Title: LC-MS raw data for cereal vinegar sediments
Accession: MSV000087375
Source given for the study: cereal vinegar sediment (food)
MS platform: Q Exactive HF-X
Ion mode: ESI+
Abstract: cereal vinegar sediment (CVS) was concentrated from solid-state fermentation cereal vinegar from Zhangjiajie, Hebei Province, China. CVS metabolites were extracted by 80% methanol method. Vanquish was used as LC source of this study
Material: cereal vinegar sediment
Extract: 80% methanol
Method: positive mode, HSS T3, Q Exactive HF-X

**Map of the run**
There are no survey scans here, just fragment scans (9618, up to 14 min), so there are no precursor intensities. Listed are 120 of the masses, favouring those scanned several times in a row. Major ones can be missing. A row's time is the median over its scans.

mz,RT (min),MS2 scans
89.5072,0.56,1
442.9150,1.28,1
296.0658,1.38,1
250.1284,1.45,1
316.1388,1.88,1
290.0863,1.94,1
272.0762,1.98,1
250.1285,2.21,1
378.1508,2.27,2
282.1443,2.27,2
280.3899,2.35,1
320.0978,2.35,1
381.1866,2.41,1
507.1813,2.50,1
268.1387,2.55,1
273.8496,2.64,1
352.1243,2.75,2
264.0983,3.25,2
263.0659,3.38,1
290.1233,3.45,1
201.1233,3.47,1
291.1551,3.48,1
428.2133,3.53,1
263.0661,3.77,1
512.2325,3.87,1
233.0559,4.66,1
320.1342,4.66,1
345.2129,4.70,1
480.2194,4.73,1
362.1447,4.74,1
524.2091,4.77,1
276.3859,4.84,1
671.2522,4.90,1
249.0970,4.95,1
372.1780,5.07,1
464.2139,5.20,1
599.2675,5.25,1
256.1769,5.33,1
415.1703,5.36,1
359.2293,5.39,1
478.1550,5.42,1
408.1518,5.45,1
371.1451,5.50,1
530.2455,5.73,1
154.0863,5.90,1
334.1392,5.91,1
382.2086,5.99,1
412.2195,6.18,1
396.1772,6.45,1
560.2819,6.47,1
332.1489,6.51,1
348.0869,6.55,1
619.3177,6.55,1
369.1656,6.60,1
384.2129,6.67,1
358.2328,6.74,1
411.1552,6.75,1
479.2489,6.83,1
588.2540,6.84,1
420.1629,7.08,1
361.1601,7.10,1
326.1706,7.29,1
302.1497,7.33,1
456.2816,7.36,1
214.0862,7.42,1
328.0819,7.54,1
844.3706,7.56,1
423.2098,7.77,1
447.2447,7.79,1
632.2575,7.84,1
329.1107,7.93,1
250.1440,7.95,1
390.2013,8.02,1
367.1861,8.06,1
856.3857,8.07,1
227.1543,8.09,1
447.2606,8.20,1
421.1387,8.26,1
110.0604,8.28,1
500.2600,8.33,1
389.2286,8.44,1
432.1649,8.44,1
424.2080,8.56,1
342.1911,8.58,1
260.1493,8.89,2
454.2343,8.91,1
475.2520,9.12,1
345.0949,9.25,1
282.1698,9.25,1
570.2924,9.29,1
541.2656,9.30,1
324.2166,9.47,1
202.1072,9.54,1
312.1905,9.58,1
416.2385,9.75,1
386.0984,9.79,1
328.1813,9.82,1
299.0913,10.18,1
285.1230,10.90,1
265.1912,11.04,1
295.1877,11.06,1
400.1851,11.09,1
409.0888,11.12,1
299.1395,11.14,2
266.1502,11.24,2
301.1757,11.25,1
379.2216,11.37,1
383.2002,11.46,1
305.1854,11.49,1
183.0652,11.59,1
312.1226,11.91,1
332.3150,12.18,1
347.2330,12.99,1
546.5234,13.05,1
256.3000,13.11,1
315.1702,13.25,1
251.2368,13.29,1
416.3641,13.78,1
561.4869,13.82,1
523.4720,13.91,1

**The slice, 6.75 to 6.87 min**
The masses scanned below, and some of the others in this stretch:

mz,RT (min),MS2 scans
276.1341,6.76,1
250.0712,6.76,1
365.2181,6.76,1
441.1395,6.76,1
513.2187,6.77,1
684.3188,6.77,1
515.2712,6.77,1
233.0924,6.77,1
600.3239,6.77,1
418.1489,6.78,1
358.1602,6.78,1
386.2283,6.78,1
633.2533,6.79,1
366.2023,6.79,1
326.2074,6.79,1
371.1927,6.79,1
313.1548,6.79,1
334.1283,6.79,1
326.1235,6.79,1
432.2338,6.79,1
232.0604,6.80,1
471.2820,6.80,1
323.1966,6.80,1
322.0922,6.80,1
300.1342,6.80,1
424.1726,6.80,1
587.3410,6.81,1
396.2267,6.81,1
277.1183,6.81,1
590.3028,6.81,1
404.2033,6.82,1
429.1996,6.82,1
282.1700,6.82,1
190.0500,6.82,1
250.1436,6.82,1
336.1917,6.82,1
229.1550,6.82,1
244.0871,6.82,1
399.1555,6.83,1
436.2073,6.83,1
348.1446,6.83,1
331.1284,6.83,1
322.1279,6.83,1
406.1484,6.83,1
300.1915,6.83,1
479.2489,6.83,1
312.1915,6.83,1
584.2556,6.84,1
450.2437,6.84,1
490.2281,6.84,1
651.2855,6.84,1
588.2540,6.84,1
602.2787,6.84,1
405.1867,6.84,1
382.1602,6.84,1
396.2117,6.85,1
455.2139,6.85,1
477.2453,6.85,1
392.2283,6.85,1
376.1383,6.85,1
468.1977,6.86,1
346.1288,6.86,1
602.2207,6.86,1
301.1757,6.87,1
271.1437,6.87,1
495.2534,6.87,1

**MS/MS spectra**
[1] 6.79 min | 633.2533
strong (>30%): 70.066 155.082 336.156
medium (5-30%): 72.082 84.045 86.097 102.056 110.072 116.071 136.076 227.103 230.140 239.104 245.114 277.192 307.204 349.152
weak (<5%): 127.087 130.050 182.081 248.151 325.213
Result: Fragments with one fitting formula: 155.082 C7H11N2O2+, 110.072 C5H8N3+, 102.056 C4H8NO2+, 86.097 C5H12N+, 70.066 C4H8N+. Often a marker: 70.066 (proline immonium); isomers are possible. No confident formula. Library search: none.

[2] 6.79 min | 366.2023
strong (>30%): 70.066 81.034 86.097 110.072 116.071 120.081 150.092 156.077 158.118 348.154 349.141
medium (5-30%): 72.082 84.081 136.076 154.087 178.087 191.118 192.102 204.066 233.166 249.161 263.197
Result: Fragment formulas: 158.118 C8H16NO2+, 156.077 C6H10N3O2+, 150.092 C9H12NO+, 120.081 C8H10N+, 86.097 C5H12N+, 70.066 C4H8N+. Ion C18H28N3O5+, likely [M+H]+ of C18H27N3O5; structure open. Confidence 0.96.

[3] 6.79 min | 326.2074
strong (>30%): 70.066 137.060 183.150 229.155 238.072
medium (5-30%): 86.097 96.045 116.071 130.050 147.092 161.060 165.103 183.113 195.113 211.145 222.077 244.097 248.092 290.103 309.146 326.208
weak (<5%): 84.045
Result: Ion C16H28N3O4+, likely [M+H]+ of C16H27N3O4; structure open. Confidence 1.00.

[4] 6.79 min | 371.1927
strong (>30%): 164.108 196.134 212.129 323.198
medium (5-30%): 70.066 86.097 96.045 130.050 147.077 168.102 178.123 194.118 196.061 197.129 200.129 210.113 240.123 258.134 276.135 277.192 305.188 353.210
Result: Fragments with one fitting formula: 164.108 C10H14NO+, 147.077 C5H11N2O3+, 130.050 C5H8NO3+, 86.097 C5H12N+, 70.066 C4H8N+. Often a marker: 86.097 (leucine or isoleucine immonium), 70.066 (proline immonium); isomers are possible. No confident formula. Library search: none.

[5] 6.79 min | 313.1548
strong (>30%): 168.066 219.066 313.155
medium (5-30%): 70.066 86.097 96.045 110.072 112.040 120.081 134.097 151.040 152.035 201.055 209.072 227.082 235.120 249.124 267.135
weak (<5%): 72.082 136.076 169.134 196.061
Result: Best ion formula, uncertain: C18H21N2O3+. Confidence 0.54.

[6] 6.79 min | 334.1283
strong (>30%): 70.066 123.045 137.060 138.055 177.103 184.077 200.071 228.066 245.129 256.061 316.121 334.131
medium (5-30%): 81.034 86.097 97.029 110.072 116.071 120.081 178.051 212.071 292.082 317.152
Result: Peaks explained: 228.066 C13H10NO3+, 138.055 C7H8NO2+. Ion C17H20NO6+; neutral C17H19NO6, RDBE 9; structure open.

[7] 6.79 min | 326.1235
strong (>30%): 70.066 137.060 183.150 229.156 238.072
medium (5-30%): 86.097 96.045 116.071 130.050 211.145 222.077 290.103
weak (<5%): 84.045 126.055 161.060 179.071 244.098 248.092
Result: Ion C15H20NO7+, likely [M+H]+ of C15H19NO7; structure open. Confidence 0.96.

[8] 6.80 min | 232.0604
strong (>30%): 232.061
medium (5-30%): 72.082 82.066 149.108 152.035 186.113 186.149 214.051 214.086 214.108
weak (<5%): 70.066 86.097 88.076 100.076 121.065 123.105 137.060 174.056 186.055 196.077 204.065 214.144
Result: Mass differences fit H2O to 214.051, CO to 204.065, CH2O2 to 186.055. Best ion formula, uncertain: C12H10NO4+.

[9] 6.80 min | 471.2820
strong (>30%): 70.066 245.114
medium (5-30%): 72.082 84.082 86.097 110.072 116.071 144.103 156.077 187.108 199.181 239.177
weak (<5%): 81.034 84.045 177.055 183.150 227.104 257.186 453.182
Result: Ion C22H39N4O7+, likely [M+H]+ of C22H38N4O7; structure open. Confidence 1.00. Likely class: Polypeptides.

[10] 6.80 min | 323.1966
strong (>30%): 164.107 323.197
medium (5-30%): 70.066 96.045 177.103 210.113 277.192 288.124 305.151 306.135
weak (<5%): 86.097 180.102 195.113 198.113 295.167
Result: The ion is C17H27N2O4+. Confidence 1.00. Likely class: Carboxylic acids and derivatives.

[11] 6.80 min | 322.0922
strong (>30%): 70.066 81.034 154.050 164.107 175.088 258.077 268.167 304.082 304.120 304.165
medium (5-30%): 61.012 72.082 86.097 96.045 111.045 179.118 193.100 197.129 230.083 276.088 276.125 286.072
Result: Best ion formula, uncertain: C15H16NO7+. Confidence 0.86.

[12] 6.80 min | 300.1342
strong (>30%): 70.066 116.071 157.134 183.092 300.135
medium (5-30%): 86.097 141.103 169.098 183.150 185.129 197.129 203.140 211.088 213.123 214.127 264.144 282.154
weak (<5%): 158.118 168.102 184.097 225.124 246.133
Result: Best ion formula, uncertain: C16H18N3O3+. Confidence 0.51.

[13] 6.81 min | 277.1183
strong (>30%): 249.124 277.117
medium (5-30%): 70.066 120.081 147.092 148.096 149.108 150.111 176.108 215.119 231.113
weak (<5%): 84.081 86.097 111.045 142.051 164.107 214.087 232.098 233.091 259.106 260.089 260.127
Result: Mass differences fit CO to 249.124, CH2O2 to 231.113. Fragments with one fitting formula: 149.108 C9H13N2+, 147.092 C9H11N2+, 120.081 C8H10N+, 111.045 C6H7O2+, 70.066 C4H8N+. Often a marker: 120.081 (phenylalanine immonium); isomers are possible. No confident formula. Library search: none.

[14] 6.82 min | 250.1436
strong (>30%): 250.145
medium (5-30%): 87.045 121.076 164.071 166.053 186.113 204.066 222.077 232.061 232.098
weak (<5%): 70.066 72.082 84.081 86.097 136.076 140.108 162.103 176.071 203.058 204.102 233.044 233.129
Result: Mass differences fit C2H6O to 204.102. Best ion formula, uncertain: C14H20NO3+.

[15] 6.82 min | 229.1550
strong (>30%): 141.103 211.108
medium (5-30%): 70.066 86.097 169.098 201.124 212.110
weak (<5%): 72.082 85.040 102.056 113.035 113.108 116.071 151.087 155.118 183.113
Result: Fragments: 169.098 C8H13N2O2+, 141.103 C7H13N2O+, 86.097 C5H12N+, 70.066 C4H8N+. The ion is C11H21N2O3+. Much of the strong signal is not assigned to this ion.

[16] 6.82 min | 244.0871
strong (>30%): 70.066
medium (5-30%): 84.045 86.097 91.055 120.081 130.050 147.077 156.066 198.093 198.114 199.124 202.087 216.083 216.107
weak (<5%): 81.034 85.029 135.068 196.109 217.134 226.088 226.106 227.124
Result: Fragments with one fitting formula: 120.081 C8H10N+, 91.055 C7H7+, 86.097 C5H12N+, 84.045 C4H6NO+, 70.066 C4H8N+. Often a marker: 70.066 (proline immonium); isomers are possible. No confident formula. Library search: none.

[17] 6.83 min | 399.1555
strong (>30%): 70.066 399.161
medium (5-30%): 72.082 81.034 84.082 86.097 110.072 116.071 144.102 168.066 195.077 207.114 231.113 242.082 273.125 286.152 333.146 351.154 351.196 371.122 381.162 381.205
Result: Mass differences fit CH4S to 351.154. Fragments with one fitting formula: 144.102 C7H14NO2+, 110.072 C5H8N3+, 86.097 C5H12N+, 72.082 C4H10N+, 70.066 C4H8N+. Often a marker: 110.072 (histidine immonium), 86.097 (leucine or isoleucine immonium), 70.066 (proline immonium); isomers are possible. Tentative formulas, best first: C21H23N2O6+, score 0.11. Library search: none.

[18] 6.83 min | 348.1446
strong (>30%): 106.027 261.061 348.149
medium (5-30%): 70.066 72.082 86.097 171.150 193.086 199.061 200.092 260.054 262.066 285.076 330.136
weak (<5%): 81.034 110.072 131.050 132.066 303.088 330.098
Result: Peaks explained: 330.136 C18H20NO5+, 193.086 C11H13O3+, 86.097 C5H12N+, 72.082 C4H10N+. Best ion formula, uncertain: C18H22NO6+.

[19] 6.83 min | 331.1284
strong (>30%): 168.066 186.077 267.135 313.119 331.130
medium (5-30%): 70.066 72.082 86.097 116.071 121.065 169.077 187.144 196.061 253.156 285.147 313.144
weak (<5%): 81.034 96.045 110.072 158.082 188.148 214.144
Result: Fragment formulas: 186.077 C8H12NO4+, 168.066 C8H10NO3+. Best ion formula, uncertain: C17H19N2O5+. Confidence 0.67.

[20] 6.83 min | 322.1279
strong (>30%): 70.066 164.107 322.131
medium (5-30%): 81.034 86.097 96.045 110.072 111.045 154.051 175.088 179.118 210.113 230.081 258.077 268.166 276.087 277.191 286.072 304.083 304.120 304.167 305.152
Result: Fragment formulas: 164.107 C10H14NO+, 96.045 C5H6NO+, 70.066 C4H8N+. The ion is C16H20NO6+. Confidence 0.99.

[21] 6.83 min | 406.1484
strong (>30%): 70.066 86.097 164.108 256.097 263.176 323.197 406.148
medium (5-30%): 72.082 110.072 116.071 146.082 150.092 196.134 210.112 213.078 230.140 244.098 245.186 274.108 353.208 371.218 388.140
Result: Mass differences fit H2O to 388.140, C5H8O4 to 274.108. Fragments with one fitting formula: 164.108 C10H14NO+, 116.071 C5H10NO2+, 110.072 C5H8N3+, 86.097 C5H12N+, 70.066 C4H8N+. Often a marker: 86.097 (leucine or isoleucine immonium), 70.066 (proline immonium); isomers are possible. No confident formula. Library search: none.

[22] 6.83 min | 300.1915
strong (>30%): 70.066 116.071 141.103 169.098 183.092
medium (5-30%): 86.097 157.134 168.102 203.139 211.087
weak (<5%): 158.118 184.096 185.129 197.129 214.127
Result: Ion C14H26N3O4+, likely [M+H]+ of C14H25N3O4; structure open. Confidence 0.94. Likely class: Carboxylic acids and derivatives.
Ranked candidates for C14H25N3O4 [M+H]+:
- 0.20 Ala-Ile-Pro, CCC(C)C(NC(=O)C(C)N)C(=O)N1CCCC1C(=O)O
- 0.07 Ala-Leu-Pro, CC(C)CC(NC(=O)C(C)N)C(=O)N1CCCC1C(=O)O
- 0.73 something else

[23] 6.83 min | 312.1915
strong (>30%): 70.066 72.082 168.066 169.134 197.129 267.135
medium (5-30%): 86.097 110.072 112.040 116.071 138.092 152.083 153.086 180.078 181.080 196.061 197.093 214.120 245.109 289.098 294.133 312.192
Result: Assigned ions: 169.134 C9H17N2O+, 168.066 C8H10NO3+. Ion C15H26N3O4+, likely [M+H]+ of C15H25N3O4; structure open. Confidence 0.95.

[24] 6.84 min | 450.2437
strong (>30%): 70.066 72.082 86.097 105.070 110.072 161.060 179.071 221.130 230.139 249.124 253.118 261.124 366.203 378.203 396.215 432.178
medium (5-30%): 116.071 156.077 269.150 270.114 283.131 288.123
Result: Mass differences fit 3 H2O to 396.215. Fragments with one fitting formula: 110.072 C5H8N3+, 105.070 C8H9+, 86.097 C5H12N+, 72.082 C4H10N+, 70.066 C4H8N+. Often a marker: 110.072 (histidine immonium), 86.097 (leucine or isoleucine immonium), 70.066 (proline immonium); isomers are possible. No confident formula. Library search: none.

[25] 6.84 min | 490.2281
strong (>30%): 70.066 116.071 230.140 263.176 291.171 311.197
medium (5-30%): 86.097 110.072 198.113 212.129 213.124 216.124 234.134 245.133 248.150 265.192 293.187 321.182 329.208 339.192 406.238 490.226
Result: Fragments with one fitting formula: 116.071 C5H10NO2+, 110.072 C5H8N3+, 86.097 C5H12N+, 70.066 C4H8N+. Often a marker: 86.097 (leucine or isoleucine immonium), 70.066 (proline immonium); isomers are possible. No confident formula. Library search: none.

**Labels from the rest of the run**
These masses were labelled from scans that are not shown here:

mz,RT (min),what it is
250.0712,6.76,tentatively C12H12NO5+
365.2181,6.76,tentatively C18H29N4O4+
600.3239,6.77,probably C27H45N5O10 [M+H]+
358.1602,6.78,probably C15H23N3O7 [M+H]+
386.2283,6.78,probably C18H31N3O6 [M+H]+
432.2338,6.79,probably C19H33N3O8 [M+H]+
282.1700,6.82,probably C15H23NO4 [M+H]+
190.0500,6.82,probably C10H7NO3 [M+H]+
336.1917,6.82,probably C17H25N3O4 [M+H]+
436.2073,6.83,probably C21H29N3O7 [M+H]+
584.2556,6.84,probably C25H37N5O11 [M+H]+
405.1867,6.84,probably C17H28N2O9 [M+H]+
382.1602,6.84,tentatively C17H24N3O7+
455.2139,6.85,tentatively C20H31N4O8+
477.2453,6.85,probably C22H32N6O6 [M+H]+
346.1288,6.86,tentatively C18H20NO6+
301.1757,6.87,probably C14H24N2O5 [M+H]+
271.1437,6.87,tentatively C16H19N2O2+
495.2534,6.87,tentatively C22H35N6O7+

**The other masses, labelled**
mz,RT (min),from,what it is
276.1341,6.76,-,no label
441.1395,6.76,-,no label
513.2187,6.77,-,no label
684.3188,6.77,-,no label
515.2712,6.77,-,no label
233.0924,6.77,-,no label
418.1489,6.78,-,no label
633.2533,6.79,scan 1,no label
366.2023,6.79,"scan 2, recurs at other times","probably C18H27N3O5 [M+H]+ (perhaps background, or a peak's tail)"
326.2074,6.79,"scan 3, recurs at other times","probably C16H27N3O4 [M+H]+ (perhaps background, or a peak's tail)"
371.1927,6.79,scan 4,no label
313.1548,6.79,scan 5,tentatively C18H21N2O3+
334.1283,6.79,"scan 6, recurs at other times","C17H20NO6+ (perhaps background, or a peak's tail)"
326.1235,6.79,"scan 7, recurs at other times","probably C15H19NO7 [M+H]+ (perhaps background, or a peak's tail)"
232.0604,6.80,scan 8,tentatively C12H10NO4+
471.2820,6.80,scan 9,probably C22H38N4O7 [M+H]+
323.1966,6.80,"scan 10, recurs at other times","C17H27N2O4+ (perhaps background, or a peak's tail)"
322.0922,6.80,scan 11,tentatively C15H16NO7+
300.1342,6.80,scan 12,tentatively C16H18N3O3+
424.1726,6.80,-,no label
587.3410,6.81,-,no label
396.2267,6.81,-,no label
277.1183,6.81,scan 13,no label
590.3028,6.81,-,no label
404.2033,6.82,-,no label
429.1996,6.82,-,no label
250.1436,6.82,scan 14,tentatively C14H20NO3+
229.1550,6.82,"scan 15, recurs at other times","probably C11H21N2O3+ (the spectrum may be mixed) (perhaps background, or a peak's tail)"
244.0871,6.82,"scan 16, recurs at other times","no label (perhaps background, or a peak's tail)"
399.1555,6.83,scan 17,no label
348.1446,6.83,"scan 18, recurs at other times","tentatively C18H22NO6+ (perhaps background, or a peak's tail)"
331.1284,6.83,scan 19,tentatively C17H19N2O5+
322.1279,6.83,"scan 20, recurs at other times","C16H20NO6+ (perhaps background, or a peak's tail)"
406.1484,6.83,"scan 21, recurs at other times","no label (perhaps background, or a peak's tail)"
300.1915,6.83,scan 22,probably C14H25N3O4 [M+H]+
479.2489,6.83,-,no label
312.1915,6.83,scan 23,probably C15H25N3O4 [M+H]+
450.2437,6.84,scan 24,no label
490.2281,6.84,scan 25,no label
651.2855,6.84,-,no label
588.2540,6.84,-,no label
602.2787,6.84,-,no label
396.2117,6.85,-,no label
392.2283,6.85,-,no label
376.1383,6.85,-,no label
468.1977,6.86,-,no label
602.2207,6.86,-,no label